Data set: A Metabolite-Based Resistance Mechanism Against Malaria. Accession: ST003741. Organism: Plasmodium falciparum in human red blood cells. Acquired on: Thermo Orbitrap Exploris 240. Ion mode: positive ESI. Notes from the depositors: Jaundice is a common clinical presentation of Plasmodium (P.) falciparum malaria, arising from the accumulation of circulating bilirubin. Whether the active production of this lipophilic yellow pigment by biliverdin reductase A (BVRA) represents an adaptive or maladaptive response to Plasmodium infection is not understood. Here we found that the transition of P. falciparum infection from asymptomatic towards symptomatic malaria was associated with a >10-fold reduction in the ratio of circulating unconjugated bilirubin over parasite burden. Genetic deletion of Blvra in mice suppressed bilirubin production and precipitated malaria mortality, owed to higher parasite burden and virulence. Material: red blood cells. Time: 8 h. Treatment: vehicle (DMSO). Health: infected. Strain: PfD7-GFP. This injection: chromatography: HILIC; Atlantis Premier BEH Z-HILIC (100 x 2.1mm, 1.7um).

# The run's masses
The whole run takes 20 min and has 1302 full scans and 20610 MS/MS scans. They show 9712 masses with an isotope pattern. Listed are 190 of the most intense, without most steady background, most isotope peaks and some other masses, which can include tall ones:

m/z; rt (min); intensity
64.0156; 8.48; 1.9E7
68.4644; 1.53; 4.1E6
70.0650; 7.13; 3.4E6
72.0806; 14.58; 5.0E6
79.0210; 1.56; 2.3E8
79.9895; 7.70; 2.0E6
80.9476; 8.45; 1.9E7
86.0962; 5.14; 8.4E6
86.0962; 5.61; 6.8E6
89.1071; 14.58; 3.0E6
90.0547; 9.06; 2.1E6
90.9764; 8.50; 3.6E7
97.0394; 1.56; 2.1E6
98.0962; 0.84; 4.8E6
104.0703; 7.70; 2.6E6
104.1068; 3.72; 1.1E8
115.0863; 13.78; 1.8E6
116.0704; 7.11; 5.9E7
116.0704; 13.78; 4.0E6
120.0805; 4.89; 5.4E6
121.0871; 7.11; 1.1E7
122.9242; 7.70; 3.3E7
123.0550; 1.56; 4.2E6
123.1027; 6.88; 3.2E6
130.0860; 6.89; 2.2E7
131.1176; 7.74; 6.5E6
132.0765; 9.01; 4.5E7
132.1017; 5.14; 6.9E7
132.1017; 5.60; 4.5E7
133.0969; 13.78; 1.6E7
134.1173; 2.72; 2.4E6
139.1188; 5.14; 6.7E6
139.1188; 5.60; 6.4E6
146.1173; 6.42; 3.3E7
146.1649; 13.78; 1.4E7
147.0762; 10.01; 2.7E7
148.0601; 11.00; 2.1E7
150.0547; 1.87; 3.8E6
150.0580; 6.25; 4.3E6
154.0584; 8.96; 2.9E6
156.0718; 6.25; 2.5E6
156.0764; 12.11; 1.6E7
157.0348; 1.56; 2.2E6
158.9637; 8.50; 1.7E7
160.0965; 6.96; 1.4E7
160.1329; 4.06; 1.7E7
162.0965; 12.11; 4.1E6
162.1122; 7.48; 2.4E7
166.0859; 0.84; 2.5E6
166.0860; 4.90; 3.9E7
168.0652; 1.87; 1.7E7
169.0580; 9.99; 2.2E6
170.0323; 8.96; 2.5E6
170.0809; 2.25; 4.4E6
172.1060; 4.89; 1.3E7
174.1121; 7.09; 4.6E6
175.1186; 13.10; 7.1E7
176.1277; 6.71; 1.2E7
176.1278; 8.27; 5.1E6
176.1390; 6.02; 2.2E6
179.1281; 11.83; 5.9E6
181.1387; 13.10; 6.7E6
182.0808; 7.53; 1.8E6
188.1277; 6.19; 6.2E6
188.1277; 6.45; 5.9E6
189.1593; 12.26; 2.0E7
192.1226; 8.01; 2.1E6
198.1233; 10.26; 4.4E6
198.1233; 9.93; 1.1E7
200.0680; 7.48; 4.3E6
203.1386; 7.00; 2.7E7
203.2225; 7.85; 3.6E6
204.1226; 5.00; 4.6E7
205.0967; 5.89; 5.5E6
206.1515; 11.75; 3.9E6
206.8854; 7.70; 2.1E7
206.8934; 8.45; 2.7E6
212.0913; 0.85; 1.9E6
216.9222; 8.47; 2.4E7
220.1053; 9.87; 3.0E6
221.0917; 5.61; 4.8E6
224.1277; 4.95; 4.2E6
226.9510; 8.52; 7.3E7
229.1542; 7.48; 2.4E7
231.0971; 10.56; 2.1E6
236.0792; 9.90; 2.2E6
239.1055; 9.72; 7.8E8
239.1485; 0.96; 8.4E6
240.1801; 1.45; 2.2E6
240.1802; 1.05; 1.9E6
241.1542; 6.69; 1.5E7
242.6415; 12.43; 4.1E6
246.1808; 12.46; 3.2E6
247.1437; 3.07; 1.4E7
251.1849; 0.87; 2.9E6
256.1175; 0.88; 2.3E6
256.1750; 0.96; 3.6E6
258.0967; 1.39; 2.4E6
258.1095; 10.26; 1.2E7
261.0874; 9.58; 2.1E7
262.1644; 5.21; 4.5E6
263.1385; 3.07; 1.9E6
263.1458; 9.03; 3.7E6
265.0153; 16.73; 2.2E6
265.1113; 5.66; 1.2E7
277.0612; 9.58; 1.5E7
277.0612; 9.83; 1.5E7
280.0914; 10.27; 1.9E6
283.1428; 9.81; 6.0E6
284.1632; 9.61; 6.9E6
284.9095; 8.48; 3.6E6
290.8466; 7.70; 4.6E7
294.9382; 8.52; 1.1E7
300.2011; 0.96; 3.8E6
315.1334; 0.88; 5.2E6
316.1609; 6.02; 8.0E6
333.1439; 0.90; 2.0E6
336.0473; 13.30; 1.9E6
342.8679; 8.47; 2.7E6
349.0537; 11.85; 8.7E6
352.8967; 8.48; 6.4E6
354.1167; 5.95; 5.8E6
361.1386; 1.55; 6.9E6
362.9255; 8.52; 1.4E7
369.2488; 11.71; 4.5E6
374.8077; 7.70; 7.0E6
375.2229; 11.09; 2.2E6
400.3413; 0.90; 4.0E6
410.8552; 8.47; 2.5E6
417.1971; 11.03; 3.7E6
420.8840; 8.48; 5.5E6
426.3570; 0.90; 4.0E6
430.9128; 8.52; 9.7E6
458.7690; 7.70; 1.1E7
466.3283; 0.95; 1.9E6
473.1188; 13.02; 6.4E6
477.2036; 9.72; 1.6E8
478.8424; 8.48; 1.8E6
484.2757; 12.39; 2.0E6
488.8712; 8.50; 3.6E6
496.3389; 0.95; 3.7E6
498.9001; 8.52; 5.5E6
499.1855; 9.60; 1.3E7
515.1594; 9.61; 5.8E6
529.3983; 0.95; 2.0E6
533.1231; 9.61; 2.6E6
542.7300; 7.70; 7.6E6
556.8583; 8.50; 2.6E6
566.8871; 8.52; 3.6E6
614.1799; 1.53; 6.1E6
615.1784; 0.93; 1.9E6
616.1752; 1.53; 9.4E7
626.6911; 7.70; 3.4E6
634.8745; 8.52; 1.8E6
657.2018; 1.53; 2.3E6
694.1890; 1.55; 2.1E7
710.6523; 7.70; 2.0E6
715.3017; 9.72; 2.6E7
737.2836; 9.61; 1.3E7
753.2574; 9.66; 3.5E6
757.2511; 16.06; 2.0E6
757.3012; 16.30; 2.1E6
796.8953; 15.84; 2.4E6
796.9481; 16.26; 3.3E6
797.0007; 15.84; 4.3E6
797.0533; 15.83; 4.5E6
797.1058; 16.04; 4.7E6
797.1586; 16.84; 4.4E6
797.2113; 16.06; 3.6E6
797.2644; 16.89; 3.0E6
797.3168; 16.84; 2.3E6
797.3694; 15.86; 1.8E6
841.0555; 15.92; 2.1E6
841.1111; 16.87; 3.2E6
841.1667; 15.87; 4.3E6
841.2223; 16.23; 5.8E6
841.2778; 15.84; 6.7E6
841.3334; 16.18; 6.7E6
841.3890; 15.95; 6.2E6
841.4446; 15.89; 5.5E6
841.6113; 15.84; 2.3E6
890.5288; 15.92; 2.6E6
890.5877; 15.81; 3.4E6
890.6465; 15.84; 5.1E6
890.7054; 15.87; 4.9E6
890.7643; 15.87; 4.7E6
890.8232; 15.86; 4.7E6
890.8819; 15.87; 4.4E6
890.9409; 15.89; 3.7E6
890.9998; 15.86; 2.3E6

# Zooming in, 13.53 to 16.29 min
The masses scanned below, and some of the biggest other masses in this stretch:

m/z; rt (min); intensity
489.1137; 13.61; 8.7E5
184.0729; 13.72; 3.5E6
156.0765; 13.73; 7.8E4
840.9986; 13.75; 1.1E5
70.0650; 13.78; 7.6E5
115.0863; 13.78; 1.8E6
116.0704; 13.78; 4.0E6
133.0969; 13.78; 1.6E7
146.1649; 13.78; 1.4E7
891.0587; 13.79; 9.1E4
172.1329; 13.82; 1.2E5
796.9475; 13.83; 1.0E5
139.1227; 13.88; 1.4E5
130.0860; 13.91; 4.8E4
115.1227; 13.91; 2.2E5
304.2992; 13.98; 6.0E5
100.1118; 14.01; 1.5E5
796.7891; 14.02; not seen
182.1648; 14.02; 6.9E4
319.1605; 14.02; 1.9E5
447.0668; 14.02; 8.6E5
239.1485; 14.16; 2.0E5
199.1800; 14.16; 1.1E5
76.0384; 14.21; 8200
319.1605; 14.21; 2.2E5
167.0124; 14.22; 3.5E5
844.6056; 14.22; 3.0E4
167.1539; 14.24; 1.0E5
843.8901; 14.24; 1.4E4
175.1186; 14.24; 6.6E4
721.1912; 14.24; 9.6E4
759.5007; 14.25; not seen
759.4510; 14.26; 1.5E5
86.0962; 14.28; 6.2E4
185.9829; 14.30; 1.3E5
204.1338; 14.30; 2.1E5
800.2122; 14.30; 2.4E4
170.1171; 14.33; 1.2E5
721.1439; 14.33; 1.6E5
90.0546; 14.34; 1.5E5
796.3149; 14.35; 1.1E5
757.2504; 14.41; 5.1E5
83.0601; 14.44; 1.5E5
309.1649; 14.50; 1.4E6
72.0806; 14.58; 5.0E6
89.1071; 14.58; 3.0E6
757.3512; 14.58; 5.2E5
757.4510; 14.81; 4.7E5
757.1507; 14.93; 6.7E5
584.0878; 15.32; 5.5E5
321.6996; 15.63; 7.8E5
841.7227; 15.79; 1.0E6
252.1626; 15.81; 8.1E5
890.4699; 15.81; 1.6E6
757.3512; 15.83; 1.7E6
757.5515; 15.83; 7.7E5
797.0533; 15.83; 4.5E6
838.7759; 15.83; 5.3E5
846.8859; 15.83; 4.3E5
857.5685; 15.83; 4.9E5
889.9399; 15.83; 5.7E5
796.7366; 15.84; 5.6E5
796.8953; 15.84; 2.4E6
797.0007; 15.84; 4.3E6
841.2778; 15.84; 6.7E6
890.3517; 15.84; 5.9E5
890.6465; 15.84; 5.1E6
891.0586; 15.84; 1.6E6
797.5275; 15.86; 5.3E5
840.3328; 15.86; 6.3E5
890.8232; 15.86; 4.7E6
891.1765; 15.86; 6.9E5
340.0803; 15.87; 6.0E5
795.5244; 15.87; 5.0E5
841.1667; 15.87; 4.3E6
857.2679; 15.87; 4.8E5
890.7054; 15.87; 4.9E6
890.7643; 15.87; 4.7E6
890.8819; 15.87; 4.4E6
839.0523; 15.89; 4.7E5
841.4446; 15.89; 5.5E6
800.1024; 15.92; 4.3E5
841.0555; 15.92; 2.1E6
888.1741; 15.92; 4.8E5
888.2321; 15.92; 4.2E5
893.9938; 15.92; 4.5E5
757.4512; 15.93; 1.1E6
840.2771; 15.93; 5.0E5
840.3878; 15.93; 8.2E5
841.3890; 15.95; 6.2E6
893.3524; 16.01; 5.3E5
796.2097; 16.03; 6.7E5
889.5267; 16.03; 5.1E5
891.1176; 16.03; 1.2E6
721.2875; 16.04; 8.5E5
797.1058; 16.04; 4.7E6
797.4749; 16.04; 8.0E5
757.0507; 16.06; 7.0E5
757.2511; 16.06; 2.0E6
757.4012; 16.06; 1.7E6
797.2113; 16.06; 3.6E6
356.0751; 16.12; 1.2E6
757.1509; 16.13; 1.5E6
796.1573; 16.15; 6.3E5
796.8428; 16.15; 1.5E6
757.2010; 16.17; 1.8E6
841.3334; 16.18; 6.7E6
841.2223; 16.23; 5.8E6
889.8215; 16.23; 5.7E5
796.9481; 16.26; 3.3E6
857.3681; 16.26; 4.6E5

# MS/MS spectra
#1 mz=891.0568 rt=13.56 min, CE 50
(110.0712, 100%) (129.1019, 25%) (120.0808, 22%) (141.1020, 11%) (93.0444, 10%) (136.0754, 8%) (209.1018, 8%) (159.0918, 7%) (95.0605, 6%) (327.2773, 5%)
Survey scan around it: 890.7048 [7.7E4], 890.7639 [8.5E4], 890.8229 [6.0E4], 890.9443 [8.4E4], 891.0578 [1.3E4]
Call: Fragments with one fitting formula: 159.0918 C10H11N2+, 141.1020 C7H13N2O+, 136.0754 C8H10NO+, 129.1019 C6H13N2O+, 120.0808 C8H10N+, 110.0712 C5H8N3+, 95.0605 C5H7N2+, 93.0444 C5H5N2+. Often a marker: 120.0808 (phenylalanine immonium), 110.0712 (histidine immonium); isomers are possible. The spectrum may be mixed.

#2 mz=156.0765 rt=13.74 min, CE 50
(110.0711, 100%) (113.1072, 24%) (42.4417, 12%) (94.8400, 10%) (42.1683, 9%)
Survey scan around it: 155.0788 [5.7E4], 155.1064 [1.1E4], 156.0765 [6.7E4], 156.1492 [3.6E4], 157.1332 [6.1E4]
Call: histidine, NC(Cc1c[nH]cn1)C(=O)O; C6H9N3O2, [M+H]+. No standard was run. Estimated probability 0.92.
Peak assignments:
- 110.0711: C5H8N3+ histidine immonium
Chance of each structure for C6H9N3O2 [M+H]+:
- histidine, NC(Cc1c[nH]cn1)C(=O)O (0.92)
- something else (0.08)

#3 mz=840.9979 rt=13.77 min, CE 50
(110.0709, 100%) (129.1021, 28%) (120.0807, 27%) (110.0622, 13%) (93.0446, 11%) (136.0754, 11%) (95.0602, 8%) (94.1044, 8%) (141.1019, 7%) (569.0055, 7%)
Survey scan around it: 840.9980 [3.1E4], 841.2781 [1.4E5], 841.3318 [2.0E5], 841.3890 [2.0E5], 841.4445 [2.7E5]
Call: Fragments with one fitting formula: 141.1019 C7H13N2O+, 136.0754 C8H10NO+, 129.1021 C6H13N2O+, 120.0807 C8H10N+, 110.0709 C5H8N3+, 95.0602 C5H7N2+, 93.0446 C5H5N2+. Often a marker: 120.0807 (phenylalanine immonium), 110.0709 (histidine immonium); isomers are possible. The spectrum may be mixed.

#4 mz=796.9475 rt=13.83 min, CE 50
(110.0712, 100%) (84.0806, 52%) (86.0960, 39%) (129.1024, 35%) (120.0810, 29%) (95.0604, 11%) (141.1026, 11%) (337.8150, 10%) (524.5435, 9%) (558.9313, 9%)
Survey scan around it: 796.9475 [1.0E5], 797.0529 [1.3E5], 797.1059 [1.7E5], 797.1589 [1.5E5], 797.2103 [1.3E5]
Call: Fragments with one fitting formula: 129.1024 C6H13N2O+, 120.0810 C8H10N+, 110.0712 C5H8N3+, 95.0604 C5H7N2+, 86.0960 C5H12N+, 84.0806 C5H10N+. Often a marker: 120.0810 (phenylalanine immonium), 110.0712 (histidine immonium), 86.0960 (leucine or isoleucine immonium); isomers are possible. The spectrum may be mixed.

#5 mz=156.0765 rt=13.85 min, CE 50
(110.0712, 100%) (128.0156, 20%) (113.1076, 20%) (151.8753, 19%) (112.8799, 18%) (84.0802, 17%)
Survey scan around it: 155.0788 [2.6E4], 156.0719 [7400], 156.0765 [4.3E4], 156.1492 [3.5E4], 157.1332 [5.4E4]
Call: C6H10N3O2+; most likely C6H9N3O2 as [M+H]+. No structure assigned. Estimated probability 0.95.
Peak assignments:
- 110.0712: C5H8N3+
- 84.0802: C5H10N+
Chance of each structure for C6H9N3O2 [M+H]+:
- histidine, NC(Cc1c[nH]cn1)C(=O)O (0.34)
- something else (0.66)

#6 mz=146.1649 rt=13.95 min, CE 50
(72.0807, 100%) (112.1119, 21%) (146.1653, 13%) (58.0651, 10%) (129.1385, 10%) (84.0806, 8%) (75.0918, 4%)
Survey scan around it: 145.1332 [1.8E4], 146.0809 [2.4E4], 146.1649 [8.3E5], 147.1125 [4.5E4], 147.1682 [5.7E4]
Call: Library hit: spermidine; C7H19N3; [M+H]+; NCCCCNCCCN. Regioisomers cannot be ruled out by MS2.
Peak assignments:
- 146.1653: C7H20N3+ (precursor)
- 129.1385: C7H17N2+
- 75.0918: C3H11N2+
- 72.0807: C4H10N+ (*CCCCN)
- 58.0651: C3H8N+

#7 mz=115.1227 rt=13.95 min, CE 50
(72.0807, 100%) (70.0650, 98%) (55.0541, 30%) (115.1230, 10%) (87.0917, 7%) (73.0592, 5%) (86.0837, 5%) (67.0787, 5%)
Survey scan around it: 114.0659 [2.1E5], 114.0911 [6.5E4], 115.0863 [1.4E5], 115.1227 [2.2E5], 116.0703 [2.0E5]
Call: C6H15N2+; most likely C6H14N2 as [M+H]+. No structure assigned. Estimated probability 0.93.
Peak assignments:
- 115.1230: C6H15N2+ (precursor)
- 87.0917: C4H11N2+
- 72.0807: C4H10N+
- 70.0650: C4H8N+
- 55.0541: C4H7+

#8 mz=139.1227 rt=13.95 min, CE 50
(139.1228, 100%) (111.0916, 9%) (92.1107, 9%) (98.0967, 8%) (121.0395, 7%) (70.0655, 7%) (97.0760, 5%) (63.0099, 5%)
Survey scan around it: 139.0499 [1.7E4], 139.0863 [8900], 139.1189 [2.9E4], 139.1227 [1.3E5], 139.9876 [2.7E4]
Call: Ion formula C8H15N2+; adduct and structure open. Estimated probability 0.99.
Peak assignments:
- 139.1228: C8H15N2+ (precursor)
- 111.0916: C6H11N2+
- 98.0967: C6H12N+
- 97.0760: C5H9N2+
- 70.0655: C4H8N+

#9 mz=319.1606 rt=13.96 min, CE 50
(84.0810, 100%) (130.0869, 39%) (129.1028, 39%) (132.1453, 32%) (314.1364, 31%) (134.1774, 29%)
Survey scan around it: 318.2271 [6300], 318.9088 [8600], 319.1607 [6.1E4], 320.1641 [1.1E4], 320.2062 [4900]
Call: C12H23N4O6+; most likely C12H22N4O6 as [M+H]+. No structure assigned. Estimated probability 0.94.
Peak assignments:
- 130.0869: C6H12NO2+
- 129.1028: C6H13N2O+
- 84.0810: C5H10N+
Chance of each structure for C12H22N4O6 [M+H]+:
- glycylaspartyllysine, NCCCCC(NC(=O)C(CC(=O)O)NC(=O)CN)C(=O)O (0.09)
- aspartylglycyllysine, NCCCCC(NC(=O)CNC(=O)C(N)CC(=O)O)C(=O)O (0.04)
- something else (0.87)

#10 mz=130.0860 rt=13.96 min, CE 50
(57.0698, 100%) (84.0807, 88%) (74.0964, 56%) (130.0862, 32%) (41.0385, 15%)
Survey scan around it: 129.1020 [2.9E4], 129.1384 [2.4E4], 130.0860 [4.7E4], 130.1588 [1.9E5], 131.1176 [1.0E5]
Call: C6H12NO2+; most likely C6H11NO2 as [M+H]+. No structure assigned. Estimated probability 0.96.
Peak assignments:
- 130.0862: C6H12NO2+ (precursor)
- 84.0807: C5H10N+
- 74.0964: C4H12N+
- 57.0698: C4H9+
- 41.0385: C3H5+
Chance of each structure for C6H11NO2 [M+H]+:
- Pipecolic acid, O=C(O)C1CCCCN1 (0.21)
- 2-imino-4-methylpentanoic acid, CC(C)CC(=N)C(=O)O (0.03)
- something else (0.76)

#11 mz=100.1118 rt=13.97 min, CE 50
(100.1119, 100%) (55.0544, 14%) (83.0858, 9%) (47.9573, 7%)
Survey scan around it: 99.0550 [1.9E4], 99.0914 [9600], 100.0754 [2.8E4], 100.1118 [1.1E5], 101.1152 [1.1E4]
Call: Ion formula C6H14N+; adduct and structure open. Estimated probability 1.00.
Peak assignments:
- 100.1119: C6H14N+ (precursor)
- 83.0858: C6H11+
- 55.0544: C4H7+

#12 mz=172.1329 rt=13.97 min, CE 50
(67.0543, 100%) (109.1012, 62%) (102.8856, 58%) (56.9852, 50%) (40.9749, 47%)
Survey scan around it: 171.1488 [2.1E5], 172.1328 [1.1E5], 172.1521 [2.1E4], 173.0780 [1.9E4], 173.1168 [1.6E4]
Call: Ion formula C9H18NO2+; adduct and structure open. Estimated probability 0.99.
Peak assignments:
- 109.1012: C8H13+
- 67.0543: C5H7+

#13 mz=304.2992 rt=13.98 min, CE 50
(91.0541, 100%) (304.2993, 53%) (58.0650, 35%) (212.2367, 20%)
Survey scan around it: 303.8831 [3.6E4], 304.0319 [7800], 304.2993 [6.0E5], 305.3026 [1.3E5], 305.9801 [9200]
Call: Benzododecinium, CCCCCCCCCCCC[N+](C)(C)Cc1ccccc1 or a close isomer (C21H38N, [M]+). Estimated probability 0.97.
Peak assignments:
- 304.2993: C21H38N+ (precursor)
- 212.2367: C14H30N+
- 91.0541: C7H7+
- 58.0650: C3H8N+

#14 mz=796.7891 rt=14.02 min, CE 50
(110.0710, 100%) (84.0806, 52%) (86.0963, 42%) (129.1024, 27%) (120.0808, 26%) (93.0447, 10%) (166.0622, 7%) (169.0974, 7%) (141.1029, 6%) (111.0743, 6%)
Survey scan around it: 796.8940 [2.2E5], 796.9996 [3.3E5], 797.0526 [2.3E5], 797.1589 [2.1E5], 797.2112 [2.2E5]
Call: Fragments with one fitting formula: 169.0974 C8H13N2O2+, 129.1024 C6H13N2O+, 120.0808 C8H10N+, 110.0710 C5H8N3+, 93.0447 C5H5N2+, 86.0963 C5H12N+, 84.0806 C5H10N+. Often a marker: 120.0808 (phenylalanine immonium), 110.0710 (histidine immonium), 86.0963 (leucine or isoleucine immonium); isomers are possible.

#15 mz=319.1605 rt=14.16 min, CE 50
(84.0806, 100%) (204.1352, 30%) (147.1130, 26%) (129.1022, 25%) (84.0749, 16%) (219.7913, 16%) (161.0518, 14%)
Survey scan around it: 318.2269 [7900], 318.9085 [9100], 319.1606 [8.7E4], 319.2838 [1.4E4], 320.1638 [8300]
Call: C12H23N4O6+; most likely C12H22N4O6 as [M+H]+. No structure assigned. Estimated probability 0.97.
Peak assignments:
- 147.1130: C6H15N2O2+
- 129.1022: C6H13N2O+
- 84.0806: C5H10N+
Chance of each structure for C12H22N4O6 [M+H]+:
- aspartylglycyllysine, NCCCCC(NC(=O)CNC(=O)C(N)CC(=O)O)C(=O)O (0.05)
- Asp-Lys-Gly, NCCCCC(NC(=O)C(N)CC(=O)O)C(=O)NCC(=O)O (0.04)
- Lys-Gly-Asp, NCCCCC(N)C(=O)NCC(=O)NC(CC(=O)O)C(=O)O (0.04)
- something else (0.87)

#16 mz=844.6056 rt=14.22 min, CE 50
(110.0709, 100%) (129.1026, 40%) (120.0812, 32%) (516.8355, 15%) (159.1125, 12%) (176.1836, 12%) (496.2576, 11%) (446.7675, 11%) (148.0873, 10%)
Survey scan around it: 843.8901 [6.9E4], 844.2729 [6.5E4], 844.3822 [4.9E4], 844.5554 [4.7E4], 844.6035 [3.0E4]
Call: Fragments with one fitting formula: 159.1125 C7H15N2O2+, 129.1026 C6H13N2O+, 110.0709 C5H8N3+. Often a marker: 110.0709 (histidine immonium); isomers are possible. The spectrum may be mixed.

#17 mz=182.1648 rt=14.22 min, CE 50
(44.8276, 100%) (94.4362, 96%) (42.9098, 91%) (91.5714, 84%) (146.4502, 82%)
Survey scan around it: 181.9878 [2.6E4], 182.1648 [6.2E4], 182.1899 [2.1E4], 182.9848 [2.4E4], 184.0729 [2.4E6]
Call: Best ion formula, uncertain: C10H20N3+. This scan alone may not settle the call. Much of the strong signal is not assigned to this ion.

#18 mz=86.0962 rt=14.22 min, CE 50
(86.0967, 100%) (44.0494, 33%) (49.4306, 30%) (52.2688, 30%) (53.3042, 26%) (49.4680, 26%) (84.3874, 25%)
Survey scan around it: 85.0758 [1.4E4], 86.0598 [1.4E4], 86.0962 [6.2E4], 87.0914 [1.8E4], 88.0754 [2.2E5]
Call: Ion formula C5H12N+; adduct and structure open. This scan alone may not settle the call.

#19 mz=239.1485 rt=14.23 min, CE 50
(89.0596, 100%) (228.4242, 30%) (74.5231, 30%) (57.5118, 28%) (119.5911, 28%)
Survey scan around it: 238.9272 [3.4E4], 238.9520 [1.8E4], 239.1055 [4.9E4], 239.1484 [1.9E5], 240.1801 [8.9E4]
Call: Ion formula C10H23O6+; adduct and structure open. This scan alone may not settle the call.

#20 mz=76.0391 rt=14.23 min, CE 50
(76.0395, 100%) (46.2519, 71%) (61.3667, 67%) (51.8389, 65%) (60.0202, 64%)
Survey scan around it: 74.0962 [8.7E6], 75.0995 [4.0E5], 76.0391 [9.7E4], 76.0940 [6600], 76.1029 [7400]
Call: Best ion formula, uncertain: C2H6NO2+. This scan alone may not settle the call. Much of the strong signal is not assigned to this ion.

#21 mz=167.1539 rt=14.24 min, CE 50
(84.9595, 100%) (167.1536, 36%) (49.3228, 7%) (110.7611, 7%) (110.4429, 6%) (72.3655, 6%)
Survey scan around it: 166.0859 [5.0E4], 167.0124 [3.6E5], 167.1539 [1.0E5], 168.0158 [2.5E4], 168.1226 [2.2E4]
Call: Reads as inorganic or metal-containing ion. This scan alone may not settle the call. Estimated probability 0.78. The spectrum may be mixed.

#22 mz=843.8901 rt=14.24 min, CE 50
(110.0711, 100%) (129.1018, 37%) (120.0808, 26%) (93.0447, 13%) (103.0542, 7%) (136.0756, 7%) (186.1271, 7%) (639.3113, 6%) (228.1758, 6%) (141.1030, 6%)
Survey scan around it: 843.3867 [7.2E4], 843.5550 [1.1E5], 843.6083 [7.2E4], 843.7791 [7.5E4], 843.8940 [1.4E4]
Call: Fragments with one fitting formula: 136.0756 C8H10NO+, 129.1018 C6H13N2O+, 120.0808 C8H10N+, 110.0711 C5H8N3+, 103.0542 C8H7+, 93.0447 C5H5N2+. Often a marker: 120.0808 (phenylalanine immonium), 110.0711 (histidine immonium); isomers are possible. The spectrum may be mixed.

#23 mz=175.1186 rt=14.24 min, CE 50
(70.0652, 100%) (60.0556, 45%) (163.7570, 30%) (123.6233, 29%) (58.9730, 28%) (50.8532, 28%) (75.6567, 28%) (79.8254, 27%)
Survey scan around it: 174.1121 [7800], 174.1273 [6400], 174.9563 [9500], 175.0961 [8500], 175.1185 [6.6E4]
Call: C6H15N4O2+; most likely C6H14N4O2 as [M+H]+. No structure assigned. Much of the strong signal is not assigned to this ion.

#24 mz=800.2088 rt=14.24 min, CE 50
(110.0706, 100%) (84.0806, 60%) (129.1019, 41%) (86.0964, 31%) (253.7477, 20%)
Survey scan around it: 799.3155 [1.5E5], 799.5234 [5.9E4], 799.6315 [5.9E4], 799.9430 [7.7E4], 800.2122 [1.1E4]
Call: Fragments with one fitting formula: 129.1019 C6H13N2O+, 86.0964 C5H12N+, 84.0806 C5H10N+. Often a marker: 86.0964 (leucine or isoleucine immonium), 84.0806 (lysine or pipecolate immonium); isomers are possible. The spectrum may be mixed.

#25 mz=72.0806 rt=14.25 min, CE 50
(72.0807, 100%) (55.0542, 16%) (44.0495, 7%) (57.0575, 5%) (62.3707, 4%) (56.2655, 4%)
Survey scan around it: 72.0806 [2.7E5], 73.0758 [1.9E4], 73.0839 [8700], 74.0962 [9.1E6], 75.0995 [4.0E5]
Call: C4H10N+; most likely C4H9N as [M+H]+. No structure assigned. Estimated probability 0.90.
Peak assignments:
- 72.0807: C4H10N+ (precursor)
- 55.0542: C4H7+
- 44.0495: C2H6N+
Chance of each structure:
- Pyrrolidine, C1CCNC1 as [M+H]+ (0.21)
- 1-amino-2-methylpropan-2-ol, CC(C)(O)CN as [M+H-H2O]+ (0.05)
- something else (0.74)

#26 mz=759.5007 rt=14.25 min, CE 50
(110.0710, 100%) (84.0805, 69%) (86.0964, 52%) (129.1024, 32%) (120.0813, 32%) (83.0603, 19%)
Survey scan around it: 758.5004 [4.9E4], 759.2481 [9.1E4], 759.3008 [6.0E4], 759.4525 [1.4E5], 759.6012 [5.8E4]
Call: Fragments with one fitting formula: 129.1024 C6H13N2O+, 110.0710 C5H8N3+, 86.0964 C5H12N+, 84.0805 C5H10N+, 83.0603 C4H7N2+. Often a marker: 110.0710 (histidine immonium), 86.0964 (leucine or isoleucine immonium), 84.0805 (lysine or pipecolate immonium); isomers are possible.

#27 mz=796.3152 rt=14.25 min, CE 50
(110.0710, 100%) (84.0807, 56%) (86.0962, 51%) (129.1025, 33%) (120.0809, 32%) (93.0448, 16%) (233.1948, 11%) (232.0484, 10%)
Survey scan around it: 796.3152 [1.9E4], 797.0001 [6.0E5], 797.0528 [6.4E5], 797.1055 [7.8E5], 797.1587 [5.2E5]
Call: Fragments with one fitting formula: 129.1025 C6H13N2O+, 120.0809 C8H10N+, 110.0710 C5H8N3+, 93.0448 C5H5N2+, 86.0962 C5H12N+, 84.0807 C5H10N+. Often a marker: 120.0809 (phenylalanine immonium), 110.0710 (histidine immonium), 86.0962 (leucine or isoleucine immonium); isomers are possible. The spectrum may be mixed.

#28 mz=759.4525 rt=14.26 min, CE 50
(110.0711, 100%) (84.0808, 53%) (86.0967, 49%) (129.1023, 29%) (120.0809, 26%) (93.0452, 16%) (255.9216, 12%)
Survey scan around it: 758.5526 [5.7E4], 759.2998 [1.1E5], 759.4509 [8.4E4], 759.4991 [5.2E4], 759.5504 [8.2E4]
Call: Fragments with one fitting formula: 129.1023 C6H13N2O+, 120.0809 C8H10N+, 110.0711 C5H8N3+, 86.0967 C5H12N+, 84.0808 C5H10N+. Often a marker: 120.0809 (phenylalanine immonium), 110.0711 (histidine immonium), 86.0967 (leucine or isoleucine immonium); isomers are possible. The spectrum may be mixed.

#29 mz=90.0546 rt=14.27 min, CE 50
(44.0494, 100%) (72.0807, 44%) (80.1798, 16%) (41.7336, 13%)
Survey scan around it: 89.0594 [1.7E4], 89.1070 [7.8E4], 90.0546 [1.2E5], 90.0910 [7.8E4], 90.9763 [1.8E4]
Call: Tentatively Alanine, CC(N)C(=O)O (C3H7NO2, [M+H]+). Estimated probability 0.51.
Peak assignments:
- 44.0494: C2H6N+
Chance of each structure for C3H7NO2 [M+H]+:
- Alanine, CC(N)C(=O)O (0.51)
- Sarcosine, CNCC(=O)O (0.13)
- something else (0.36)

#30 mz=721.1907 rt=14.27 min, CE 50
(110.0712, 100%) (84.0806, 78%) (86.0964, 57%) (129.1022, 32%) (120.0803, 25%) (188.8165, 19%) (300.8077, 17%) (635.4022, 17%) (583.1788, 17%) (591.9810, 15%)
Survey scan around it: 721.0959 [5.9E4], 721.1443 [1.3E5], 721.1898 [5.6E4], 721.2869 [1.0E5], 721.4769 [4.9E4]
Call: Fragments with one fitting formula: 129.1022 C6H13N2O+, 120.0803 C8H10N+, 110.0712 C5H8N3+, 86.0964 C5H12N+, 84.0806 C5H10N+. Often a marker: 120.0803 (phenylalanine immonium), 110.0712 (histidine immonium), 86.0964 (leucine or isoleucine immonium); isomers are possible. The spectrum may be mixed.

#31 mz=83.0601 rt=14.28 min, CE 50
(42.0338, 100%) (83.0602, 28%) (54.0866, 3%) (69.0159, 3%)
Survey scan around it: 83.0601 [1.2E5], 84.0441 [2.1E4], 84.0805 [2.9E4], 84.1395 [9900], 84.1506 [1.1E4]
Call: Ion formula C4H7N2+; adduct and structure open. This scan alone may not settle the call. Estimated probability 0.98.
Peak assignments:
- 83.0602: C4H7N2+ (precursor)
- 42.0338: C2H4N+

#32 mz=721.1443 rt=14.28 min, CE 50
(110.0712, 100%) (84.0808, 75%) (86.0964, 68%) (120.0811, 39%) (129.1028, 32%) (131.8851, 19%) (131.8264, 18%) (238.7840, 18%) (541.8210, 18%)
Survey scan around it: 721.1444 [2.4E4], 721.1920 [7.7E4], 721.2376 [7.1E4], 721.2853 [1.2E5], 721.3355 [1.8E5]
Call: Fragments with one fitting formula: 120.0811 C8H10N+, 110.0712 C5H8N3+, 86.0964 C5H12N+, 84.0808 C5H10N+. Often a marker: 120.0811 (phenylalanine immonium), 110.0712 (histidine immonium), 86.0964 (leucine or isoleucine immonium); isomers are possible. The spectrum may be mixed.

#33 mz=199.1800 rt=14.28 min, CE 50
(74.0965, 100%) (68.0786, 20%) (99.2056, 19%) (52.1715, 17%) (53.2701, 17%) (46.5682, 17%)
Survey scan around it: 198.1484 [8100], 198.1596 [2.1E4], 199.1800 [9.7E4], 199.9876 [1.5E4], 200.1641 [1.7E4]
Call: C11H23N2O+; most likely C11H22N2O as [M+H]+. No structure assigned. Estimated probability 0.89. Class: Organic carbonic acids and derivatives. This scan alone may not settle the call.
Peak assignments:
- 74.0965: C4H12N+
Chance of each structure for C11H22N2O [M+H]+:
- 3-cyclohexyl-1,1-diethylurea, CCN(CC)C(=O)NC1CCCCC1 (0.18)
- something else (0.82)

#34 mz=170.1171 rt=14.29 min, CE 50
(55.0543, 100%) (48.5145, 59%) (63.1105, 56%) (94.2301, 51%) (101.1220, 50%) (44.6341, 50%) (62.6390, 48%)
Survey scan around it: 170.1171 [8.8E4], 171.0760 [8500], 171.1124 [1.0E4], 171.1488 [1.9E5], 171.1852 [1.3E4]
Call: Ion formula C9H16NO2+; adduct and structure open. This scan alone may not settle the call. Much of the strong signal is not assigned to this ion.

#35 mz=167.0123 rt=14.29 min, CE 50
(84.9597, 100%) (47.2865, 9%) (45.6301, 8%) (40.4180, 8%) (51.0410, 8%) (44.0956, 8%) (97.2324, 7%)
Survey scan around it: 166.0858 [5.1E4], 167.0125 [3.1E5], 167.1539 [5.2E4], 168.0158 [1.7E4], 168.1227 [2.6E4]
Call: Probably not a sample metabolite as such: calcium adduct ion, CaC5H7N2O2+. This scan alone may not settle the call. Estimated probability 0.87.

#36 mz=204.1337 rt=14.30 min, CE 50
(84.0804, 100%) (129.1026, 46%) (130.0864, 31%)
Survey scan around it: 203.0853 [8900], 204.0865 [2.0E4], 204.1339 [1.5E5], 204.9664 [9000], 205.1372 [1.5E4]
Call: Tentatively GK dipeptide, NCCCCC(NC(=O)CN)C(=O)O or a related isomer (C8H17N3O3, [M+H]+). Estimated probability 0.51. Class: Carboxylic acids and derivatives.
Peak assignments:
- 130.0864: C6H12NO2+
- 129.1026: C6H13N2O+
- 84.0804: C5H10N+

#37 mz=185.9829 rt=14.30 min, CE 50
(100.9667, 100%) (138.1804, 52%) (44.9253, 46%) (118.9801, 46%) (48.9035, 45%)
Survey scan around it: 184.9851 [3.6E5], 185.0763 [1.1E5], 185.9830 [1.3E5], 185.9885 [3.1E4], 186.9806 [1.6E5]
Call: Reads as inorganic or metal-containing ion. Estimated probability 0.65.

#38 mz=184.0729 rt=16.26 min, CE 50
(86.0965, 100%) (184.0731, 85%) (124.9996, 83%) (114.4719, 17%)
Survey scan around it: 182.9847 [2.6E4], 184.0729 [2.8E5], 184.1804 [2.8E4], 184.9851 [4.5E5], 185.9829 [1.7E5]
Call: Ion formula C5H15NO4P+; adduct and structure open. Estimated probability 0.99.
Peak assignments:
- 184.0731: C5H15NO4P+ (precursor)
- 124.9996: C2H6O4P+
- 86.0965: C5H12N+

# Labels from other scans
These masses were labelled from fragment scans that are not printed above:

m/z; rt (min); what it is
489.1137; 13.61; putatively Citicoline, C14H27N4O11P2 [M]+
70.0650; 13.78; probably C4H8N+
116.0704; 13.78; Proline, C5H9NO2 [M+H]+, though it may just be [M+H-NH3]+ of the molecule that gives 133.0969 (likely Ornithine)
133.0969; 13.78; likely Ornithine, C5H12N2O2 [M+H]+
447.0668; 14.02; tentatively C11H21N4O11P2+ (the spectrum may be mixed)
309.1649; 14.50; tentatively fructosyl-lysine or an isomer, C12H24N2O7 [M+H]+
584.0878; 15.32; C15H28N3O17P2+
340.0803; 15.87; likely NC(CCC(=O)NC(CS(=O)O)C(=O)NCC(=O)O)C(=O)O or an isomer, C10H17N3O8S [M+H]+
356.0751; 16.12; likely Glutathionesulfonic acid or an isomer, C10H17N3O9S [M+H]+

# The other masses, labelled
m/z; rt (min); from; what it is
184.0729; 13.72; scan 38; C5H15NO4P+
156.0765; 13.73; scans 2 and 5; histidine, C6H9N3O2 [M+H]+
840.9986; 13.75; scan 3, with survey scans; probably an isotope peak of 840.6650
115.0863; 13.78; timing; probably [M+H-H2O]+ of the molecule that gives 133.0969 (likely Ornithine)
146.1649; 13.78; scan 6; putatively spermidine, C7H19N3 [M+H]+
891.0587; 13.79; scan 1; unassigned
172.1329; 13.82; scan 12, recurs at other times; C9H18NO2+ (perhaps background, or a peak's tail)
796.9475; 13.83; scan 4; unassigned
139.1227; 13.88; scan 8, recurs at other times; C8H15N2+ (perhaps background, or a peak's tail)
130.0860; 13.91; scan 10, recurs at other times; probably C6H11NO2 [M+H]+ (perhaps background, or a peak's tail)
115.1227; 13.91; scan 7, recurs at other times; probably C6H14N2 [M+H]+ (perhaps background, or a peak's tail)
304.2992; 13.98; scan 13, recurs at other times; Benzododecinium or an isomer, C21H38N [M]+, usually a lab contaminant (perhaps background, or a peak's tail)
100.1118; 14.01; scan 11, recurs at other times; C6H14N+ (perhaps background, or a peak's tail)
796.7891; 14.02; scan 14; unassigned
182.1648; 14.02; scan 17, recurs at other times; tentatively C10H20N3+ (the spectrum may be mixed) (perhaps background, or a peak's tail)
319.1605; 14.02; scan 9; probably C12H22N4O6 [M+H]+
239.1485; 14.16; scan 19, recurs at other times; probably C10H23O6+ (perhaps background, or a peak's tail)
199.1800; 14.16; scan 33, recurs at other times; probably C11H22N2O [M+H]+ (perhaps background, or a peak's tail)
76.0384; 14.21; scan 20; tentatively C2H6NO2+ (the spectrum may be mixed)
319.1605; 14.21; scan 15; probably C12H22N4O6 [M+H]+
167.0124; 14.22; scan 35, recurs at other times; probably a calcium adduct ion (perhaps background, or a peak's tail)
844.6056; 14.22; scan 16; unassigned
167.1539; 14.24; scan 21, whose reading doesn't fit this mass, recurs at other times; unassigned (perhaps background, or a peak's tail)
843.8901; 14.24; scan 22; unassigned
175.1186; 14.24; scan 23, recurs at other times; probably C6H14N4O2 [M+H]+ (the spectrum may be mixed) (perhaps background, or a peak's tail)
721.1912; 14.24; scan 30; unassigned
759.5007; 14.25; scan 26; unassigned
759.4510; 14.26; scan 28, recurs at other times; unassigned (perhaps background, or a peak's tail)
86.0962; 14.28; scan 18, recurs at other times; probably C5H12N+ (perhaps background, or a peak's tail)
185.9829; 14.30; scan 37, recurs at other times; probably an inorganic or metal-containing ion (perhaps background, or a peak's tail)
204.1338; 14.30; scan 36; tentatively GK dipeptide or an isomer, C8H17N3O3 [M+H]+
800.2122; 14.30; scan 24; unassigned
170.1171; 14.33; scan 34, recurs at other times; probably C9H16NO2+ (the spectrum may be mixed) (perhaps background, or a peak's tail)
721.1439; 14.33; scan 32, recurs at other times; unassigned (perhaps background, or a peak's tail)
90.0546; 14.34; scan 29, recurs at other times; tentatively Alanine, C3H7NO2 [M+H]+ (perhaps background, or a peak's tail)
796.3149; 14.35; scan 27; unassigned
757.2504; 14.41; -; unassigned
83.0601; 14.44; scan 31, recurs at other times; probably C4H7N2+ (perhaps background, or a peak's tail)
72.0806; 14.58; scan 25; probably C4H9N [M+H]+
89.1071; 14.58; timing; probably [M+NH4]+ of the molecule that gives 72.0806 (C4H9N)
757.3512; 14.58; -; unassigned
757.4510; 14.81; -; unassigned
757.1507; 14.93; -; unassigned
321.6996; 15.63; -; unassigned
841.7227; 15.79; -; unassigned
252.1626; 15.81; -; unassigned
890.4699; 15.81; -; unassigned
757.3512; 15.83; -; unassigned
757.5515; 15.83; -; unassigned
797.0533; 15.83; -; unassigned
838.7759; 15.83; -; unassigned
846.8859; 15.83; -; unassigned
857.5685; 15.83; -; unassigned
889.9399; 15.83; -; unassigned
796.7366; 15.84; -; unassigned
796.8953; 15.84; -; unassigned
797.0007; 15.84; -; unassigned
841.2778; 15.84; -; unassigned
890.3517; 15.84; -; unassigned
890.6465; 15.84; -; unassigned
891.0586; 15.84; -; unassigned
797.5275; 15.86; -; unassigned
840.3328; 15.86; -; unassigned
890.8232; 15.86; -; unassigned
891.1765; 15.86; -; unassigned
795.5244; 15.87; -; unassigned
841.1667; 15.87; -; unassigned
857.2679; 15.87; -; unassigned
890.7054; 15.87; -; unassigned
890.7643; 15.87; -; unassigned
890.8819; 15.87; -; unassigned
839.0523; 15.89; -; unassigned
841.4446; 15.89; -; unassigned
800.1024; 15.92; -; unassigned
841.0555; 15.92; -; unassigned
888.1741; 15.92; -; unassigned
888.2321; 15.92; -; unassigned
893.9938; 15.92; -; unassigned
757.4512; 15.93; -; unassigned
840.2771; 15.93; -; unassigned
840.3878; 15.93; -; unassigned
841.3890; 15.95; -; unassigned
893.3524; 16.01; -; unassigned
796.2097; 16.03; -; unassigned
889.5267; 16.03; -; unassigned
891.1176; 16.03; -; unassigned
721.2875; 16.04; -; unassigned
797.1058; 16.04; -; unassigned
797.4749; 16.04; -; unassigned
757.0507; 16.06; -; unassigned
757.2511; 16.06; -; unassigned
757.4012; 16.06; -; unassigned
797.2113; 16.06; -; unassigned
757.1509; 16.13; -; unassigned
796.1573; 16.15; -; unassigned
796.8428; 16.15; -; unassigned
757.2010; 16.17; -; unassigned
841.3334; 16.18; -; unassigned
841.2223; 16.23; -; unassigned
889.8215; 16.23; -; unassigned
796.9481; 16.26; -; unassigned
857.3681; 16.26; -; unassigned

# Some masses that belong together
- At 13.78 min, 2 masses probably come from one molecule, likely Ornithine (C5H12N2O2): 133.0969 [M+H]+ and 115.0863 [M+H-H2O]+.
- At 14.58 min, 2 masses probably come from one molecule, C4H9N: 72.0806 [M+H]+ and 89.1071 [M+NH4]+.